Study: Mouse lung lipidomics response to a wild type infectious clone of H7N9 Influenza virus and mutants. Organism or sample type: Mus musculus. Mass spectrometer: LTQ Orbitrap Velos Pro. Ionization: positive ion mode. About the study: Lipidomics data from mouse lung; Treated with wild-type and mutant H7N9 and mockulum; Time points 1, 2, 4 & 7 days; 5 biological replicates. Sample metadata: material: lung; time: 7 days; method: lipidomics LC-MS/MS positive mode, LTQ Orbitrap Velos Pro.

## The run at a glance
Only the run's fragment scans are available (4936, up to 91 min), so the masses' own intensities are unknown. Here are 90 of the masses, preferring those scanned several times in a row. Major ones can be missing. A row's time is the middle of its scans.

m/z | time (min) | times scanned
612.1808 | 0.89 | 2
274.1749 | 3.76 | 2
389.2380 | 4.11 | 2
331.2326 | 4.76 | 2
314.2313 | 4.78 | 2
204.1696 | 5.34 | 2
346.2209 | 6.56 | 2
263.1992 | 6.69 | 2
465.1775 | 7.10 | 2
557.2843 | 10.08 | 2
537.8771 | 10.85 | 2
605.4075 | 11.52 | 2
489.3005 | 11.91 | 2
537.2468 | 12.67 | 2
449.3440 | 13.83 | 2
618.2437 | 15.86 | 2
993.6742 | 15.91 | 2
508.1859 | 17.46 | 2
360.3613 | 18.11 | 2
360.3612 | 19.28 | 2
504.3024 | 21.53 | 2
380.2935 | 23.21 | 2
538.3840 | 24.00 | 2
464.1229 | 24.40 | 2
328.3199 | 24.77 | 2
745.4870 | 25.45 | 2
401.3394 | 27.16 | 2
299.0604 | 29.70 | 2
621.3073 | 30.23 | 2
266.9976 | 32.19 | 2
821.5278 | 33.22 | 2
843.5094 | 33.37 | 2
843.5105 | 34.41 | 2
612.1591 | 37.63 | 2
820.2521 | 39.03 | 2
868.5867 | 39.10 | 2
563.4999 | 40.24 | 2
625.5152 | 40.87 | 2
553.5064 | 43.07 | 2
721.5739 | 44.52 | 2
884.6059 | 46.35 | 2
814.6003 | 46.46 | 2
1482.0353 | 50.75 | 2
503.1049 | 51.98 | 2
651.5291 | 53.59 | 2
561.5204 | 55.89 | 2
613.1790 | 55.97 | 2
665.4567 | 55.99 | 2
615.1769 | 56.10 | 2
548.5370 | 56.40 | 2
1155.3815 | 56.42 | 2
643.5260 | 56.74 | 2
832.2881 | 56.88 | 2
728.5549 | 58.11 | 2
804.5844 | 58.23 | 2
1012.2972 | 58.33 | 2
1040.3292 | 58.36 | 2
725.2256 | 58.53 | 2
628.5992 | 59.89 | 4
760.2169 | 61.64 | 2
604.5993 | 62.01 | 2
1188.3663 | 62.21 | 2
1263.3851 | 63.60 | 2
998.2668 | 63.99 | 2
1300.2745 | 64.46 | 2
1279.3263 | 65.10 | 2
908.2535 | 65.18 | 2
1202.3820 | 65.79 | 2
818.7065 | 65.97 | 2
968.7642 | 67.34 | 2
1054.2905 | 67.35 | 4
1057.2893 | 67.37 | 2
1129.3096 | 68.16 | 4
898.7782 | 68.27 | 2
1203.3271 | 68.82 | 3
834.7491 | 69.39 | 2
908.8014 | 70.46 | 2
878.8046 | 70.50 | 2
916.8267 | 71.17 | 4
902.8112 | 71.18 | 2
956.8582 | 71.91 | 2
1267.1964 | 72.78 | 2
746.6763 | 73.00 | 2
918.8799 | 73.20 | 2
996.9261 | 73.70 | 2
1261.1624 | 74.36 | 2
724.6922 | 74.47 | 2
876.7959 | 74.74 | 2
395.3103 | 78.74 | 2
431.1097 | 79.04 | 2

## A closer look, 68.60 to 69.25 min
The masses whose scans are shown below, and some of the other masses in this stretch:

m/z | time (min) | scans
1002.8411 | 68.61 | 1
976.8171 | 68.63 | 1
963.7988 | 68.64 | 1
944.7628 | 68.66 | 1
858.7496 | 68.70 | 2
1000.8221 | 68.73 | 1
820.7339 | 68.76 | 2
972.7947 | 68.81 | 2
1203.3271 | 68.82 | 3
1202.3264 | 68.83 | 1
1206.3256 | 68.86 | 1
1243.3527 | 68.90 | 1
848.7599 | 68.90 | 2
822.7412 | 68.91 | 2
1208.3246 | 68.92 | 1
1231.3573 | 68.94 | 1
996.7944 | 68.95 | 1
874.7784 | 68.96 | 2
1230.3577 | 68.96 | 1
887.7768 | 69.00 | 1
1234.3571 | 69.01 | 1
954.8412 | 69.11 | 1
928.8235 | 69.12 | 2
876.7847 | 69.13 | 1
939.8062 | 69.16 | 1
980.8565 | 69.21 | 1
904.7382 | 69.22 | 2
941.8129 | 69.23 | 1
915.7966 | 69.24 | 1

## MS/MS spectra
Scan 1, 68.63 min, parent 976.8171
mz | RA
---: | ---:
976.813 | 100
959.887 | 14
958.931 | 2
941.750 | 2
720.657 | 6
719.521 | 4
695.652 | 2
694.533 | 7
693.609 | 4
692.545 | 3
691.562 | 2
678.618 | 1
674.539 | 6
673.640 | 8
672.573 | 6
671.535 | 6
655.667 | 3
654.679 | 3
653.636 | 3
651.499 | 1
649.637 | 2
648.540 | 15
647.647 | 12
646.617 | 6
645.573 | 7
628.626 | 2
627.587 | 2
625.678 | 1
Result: Ion formula probably C63H108NO6+. What was isolated is the M+2 isotope of that ion.

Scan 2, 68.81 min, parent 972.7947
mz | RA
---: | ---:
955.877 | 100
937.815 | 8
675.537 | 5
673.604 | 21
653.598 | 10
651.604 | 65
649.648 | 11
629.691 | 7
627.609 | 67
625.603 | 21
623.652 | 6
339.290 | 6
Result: Ion formula probably C63H106NO6+.

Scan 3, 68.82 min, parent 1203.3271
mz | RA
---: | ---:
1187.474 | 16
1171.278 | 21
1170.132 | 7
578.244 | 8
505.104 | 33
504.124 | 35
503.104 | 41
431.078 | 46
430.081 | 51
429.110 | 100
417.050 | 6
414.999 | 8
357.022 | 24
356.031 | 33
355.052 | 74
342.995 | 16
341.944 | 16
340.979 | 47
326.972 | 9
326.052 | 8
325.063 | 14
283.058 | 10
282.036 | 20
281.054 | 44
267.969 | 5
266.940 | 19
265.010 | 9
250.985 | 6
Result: Reads as siloxane background ion. A better scan would help confirm this. (p = 0.93)

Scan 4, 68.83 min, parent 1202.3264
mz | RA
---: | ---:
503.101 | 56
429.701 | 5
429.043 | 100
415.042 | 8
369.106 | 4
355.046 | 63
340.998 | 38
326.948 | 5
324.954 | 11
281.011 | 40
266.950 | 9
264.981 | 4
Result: Reads as siloxane background ion. A better scan would help confirm this. (p = 0.93)

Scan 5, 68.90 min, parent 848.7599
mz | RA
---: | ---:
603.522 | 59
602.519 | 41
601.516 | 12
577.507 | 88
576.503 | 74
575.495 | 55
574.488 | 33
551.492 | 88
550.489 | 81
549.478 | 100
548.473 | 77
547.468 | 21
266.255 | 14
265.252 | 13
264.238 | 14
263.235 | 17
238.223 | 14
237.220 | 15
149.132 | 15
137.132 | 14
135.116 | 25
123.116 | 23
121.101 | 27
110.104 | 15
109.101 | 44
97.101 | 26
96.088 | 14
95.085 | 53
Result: Low-mass fragments fit 149.132 C11H17+, 137.132 C10H17+, 135.116 C10H15+, 123.116 C9H15+, 121.101 C9H13+, 109.101 C8H13+, 97.101 C7H13+, 95.085 C7H11+.

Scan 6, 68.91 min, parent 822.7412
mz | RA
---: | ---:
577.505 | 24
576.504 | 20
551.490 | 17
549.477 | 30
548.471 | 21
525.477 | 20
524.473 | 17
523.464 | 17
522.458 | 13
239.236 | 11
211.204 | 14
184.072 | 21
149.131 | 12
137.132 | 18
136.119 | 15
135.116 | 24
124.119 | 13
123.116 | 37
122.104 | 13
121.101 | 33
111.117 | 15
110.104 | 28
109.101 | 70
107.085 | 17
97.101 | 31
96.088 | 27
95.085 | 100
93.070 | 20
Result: Ion formula probably C51H98NO6+. What was isolated is the M+2 isotope of that ion. (p = 0.75)

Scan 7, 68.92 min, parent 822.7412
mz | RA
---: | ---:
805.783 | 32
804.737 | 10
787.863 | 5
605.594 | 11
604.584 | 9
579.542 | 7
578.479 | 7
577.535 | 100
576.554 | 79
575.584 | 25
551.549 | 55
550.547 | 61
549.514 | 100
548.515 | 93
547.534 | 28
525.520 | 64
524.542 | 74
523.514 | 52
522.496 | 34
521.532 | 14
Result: Ion formula C51H98NO6+; adduct and structure open. What was isolated is the M+2 isotope of that ion.

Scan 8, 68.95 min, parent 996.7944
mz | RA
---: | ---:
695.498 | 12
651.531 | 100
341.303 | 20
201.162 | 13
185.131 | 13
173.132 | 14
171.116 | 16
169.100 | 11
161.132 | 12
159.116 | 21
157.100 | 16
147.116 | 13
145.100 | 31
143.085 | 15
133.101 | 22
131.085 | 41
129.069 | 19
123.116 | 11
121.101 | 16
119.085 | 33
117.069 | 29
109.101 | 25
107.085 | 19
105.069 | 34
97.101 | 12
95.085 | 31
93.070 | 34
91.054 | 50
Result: [M+NH4]+ of TG 62:12, C65H102O6 (rule-based lipid annotation).
Peak formulas, by exact mass: 91.054 C7H7+; 93.070 C7H9+; 95.085 C7H11+; 97.101 C7H13+; 105.069 C8H9+; 107.085 C8H11+; 109.101 C8H13+; 117.069 C9H9+; 119.085 C9H11+; 121.101 C9H13+; 123.116 C9H15+; 129.069 C10H9+; 131.085 C10H11+; 133.101 C10H13+; 143.085 C11H11+; 145.100 C11H13+; 147.116 C11H15+; 157.100 C12H13+; 159.116 C12H15+; 161.132 C12H17+; 169.100 C13H13+; 171.116 C13H15+; 173.132 C13H17+; 185.131 C14H17+; 201.162 C15H21+; 341.303 C21H41O3+; 651.531 C43H71O4+; 695.498 C47H67O4+

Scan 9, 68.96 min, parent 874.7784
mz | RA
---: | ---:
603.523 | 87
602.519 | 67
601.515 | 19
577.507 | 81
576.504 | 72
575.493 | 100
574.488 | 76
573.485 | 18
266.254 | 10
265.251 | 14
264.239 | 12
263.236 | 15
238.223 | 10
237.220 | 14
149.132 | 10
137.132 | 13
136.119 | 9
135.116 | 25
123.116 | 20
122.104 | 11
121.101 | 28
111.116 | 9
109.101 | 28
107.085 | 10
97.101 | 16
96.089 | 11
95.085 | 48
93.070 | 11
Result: Ion formula C55H104NO6+; adduct and structure open. (p = 0.92). Likely class: Glycerolipids.
Peak formulas, by exact mass: 93.070 C7H9+; 95.085 C7H11+; 97.101 C7H13+; 107.085 C8H11+; 109.101 C8H13+; 111.116 C8H15+; 121.101 C9H13+; 123.116 C9H15+; 135.116 C10H15+; 137.132 C10H17+; 149.132 C11H17+; 237.220 C16H29O+; 263.236 C18H31O+; 265.251 C18H33O+; 573.485 C37H65O4+; 577.507 C36H67NO4+•; 601.515 C39H69O4+; 603.523 C38H69NO4+•

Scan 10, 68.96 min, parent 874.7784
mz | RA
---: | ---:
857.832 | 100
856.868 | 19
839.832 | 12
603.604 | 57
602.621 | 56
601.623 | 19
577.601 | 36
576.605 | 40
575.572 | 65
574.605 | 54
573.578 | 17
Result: Ion formula C55H104NO6+; adduct and structure open. (p = 0.90). Likely class: Glycerolipids. A better scan would help confirm this.
Peak formulas, by exact mass: 575.572 C39H75O2+; 576.605 C39H78NO+; 601.623 C42H81O+; 602.621 C41H80NO+; 603.604 C41H79O2+

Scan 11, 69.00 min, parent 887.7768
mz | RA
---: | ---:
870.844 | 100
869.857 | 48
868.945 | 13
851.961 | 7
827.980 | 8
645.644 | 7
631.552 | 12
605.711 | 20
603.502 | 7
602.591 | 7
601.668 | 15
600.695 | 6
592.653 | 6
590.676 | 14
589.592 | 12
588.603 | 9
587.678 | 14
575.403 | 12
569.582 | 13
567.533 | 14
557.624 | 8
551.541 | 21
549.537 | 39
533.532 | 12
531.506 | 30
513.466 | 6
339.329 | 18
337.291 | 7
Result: Ion formula probably C55H103N2O6+. This ion alone may not settle the call.

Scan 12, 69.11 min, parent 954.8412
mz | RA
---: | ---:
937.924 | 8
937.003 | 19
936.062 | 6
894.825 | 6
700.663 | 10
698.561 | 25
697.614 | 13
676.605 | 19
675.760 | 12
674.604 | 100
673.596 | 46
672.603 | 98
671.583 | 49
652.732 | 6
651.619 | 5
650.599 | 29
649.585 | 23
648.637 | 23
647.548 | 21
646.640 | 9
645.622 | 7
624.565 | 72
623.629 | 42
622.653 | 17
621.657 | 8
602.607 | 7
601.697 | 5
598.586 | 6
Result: Ion formula probably C61H112NO6+. (p = 0.89).
Peak formulas, by exact mass: 623.629 C41H83O3+; 647.548 C40H73NO5+•; 650.599 C45H78O2+•; 671.583 C43H77NO4+•; 672.603 C44H80O4+•; 673.596 C43H79NO4+•; 674.604 C43H80NO4+; 697.614 C46H81O4+; 894.825 C59H108NO4+ (C2H4O2 lost)

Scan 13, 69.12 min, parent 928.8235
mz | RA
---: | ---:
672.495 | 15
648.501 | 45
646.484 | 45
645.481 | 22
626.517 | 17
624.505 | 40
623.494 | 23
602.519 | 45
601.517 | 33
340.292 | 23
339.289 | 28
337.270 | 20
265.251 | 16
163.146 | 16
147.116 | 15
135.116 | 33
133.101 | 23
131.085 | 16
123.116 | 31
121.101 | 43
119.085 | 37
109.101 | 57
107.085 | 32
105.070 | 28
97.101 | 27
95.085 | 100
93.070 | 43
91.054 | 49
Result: Ion C59H110NO6+, likely [M+NH4]+ of C59H106O6; structure open. (p = 0.85).
Peak formulas, by exact mass: 91.054 C7H7+; 93.070 C7H9+; 95.085 C7H11+; 97.101 C7H13+; 105.070 C8H9+; 107.085 C8H11+; 109.101 C8H13+; 119.085 C9H11+; 121.101 C9H13+; 123.116 C9H15+; 131.085 C10H11+; 133.101 C10H13+; 135.116 C10H15+; 147.116 C11H15+; 265.251 C18H33O+; 339.289 C21H39O3+; 601.517 C39H69O4+

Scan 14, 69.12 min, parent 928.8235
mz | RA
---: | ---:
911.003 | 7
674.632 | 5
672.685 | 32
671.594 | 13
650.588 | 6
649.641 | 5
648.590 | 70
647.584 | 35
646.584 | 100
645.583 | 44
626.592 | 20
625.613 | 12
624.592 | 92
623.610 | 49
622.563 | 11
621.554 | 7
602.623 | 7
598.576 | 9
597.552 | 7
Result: Ion formula probably C59H110NO6+. A better scan would help confirm this. (p = 0.84).
Peak formulas, by exact mass: 598.576 C37H76NO4+; 602.623 C41H80NO+; 622.563 C43H74O2+•; 623.610 C44H79O+; 624.592 C39H78NO4+; 646.584 C42H78O4+•; 647.584 C41H77NO4+•; 648.590 C41H78NO4+; 671.594 C44H79O4+

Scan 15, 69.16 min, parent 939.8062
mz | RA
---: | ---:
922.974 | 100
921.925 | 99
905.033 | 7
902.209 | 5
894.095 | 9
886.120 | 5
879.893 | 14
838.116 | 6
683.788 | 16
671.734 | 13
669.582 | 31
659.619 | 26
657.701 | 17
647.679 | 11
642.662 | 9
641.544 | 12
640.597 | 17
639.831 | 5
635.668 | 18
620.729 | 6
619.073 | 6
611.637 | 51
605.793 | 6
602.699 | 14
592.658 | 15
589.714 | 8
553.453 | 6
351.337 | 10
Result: Ion formula probably C59H107N2O6+. This ion alone may not settle the call.

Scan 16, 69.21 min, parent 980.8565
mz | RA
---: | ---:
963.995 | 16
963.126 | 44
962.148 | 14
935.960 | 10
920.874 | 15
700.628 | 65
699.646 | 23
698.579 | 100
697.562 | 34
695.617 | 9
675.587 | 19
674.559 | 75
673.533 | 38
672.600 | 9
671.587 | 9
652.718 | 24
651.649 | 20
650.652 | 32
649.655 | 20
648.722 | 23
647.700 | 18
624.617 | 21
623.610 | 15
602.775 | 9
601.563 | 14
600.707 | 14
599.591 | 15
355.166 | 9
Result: Ion formula probably C63H114NO6+.

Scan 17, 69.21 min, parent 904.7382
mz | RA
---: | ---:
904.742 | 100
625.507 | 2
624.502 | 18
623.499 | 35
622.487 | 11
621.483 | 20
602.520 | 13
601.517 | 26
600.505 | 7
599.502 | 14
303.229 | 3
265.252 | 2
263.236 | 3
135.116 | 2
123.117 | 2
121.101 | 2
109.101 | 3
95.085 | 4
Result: Ion formula probably C57H100NaO6+.

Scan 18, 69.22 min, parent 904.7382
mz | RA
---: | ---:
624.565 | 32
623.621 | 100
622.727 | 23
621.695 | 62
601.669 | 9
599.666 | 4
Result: Ion formula probably C57H100NaO6+. What was isolated is the M+1 isotope of that ion.

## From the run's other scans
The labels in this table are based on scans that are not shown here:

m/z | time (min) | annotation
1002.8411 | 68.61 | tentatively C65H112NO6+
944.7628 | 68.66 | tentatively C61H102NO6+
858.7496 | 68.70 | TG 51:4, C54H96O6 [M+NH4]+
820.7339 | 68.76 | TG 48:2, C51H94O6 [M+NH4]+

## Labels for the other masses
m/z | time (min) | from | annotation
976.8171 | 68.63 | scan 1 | perhaps an isotope peak of C63H108NO6+
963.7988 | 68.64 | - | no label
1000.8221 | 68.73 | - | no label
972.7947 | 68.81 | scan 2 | tentatively C63H106NO6+
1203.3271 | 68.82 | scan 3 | probably a siloxane background ion
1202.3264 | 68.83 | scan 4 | probably a siloxane background ion
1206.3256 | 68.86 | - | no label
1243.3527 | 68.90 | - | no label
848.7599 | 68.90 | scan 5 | no label
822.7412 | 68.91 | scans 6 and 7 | perhaps an isotope peak of C51H98NO6+
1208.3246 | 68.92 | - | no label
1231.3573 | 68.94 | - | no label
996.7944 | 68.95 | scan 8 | TG 62:12, C65H102O6 [M+NH4]+
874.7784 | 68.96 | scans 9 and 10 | C55H104NO6+
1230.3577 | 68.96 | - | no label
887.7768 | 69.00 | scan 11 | tentatively C55H103N2O6+
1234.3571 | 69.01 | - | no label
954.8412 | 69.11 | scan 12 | tentatively C61H112NO6+
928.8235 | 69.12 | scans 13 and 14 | probably C59H106O6 [M+NH4]+
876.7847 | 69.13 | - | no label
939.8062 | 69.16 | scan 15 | tentatively C59H107N2O6+
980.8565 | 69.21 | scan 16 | tentatively C63H114NO6+
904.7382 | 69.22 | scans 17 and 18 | perhaps an isotope peak of C57H100NaO6+
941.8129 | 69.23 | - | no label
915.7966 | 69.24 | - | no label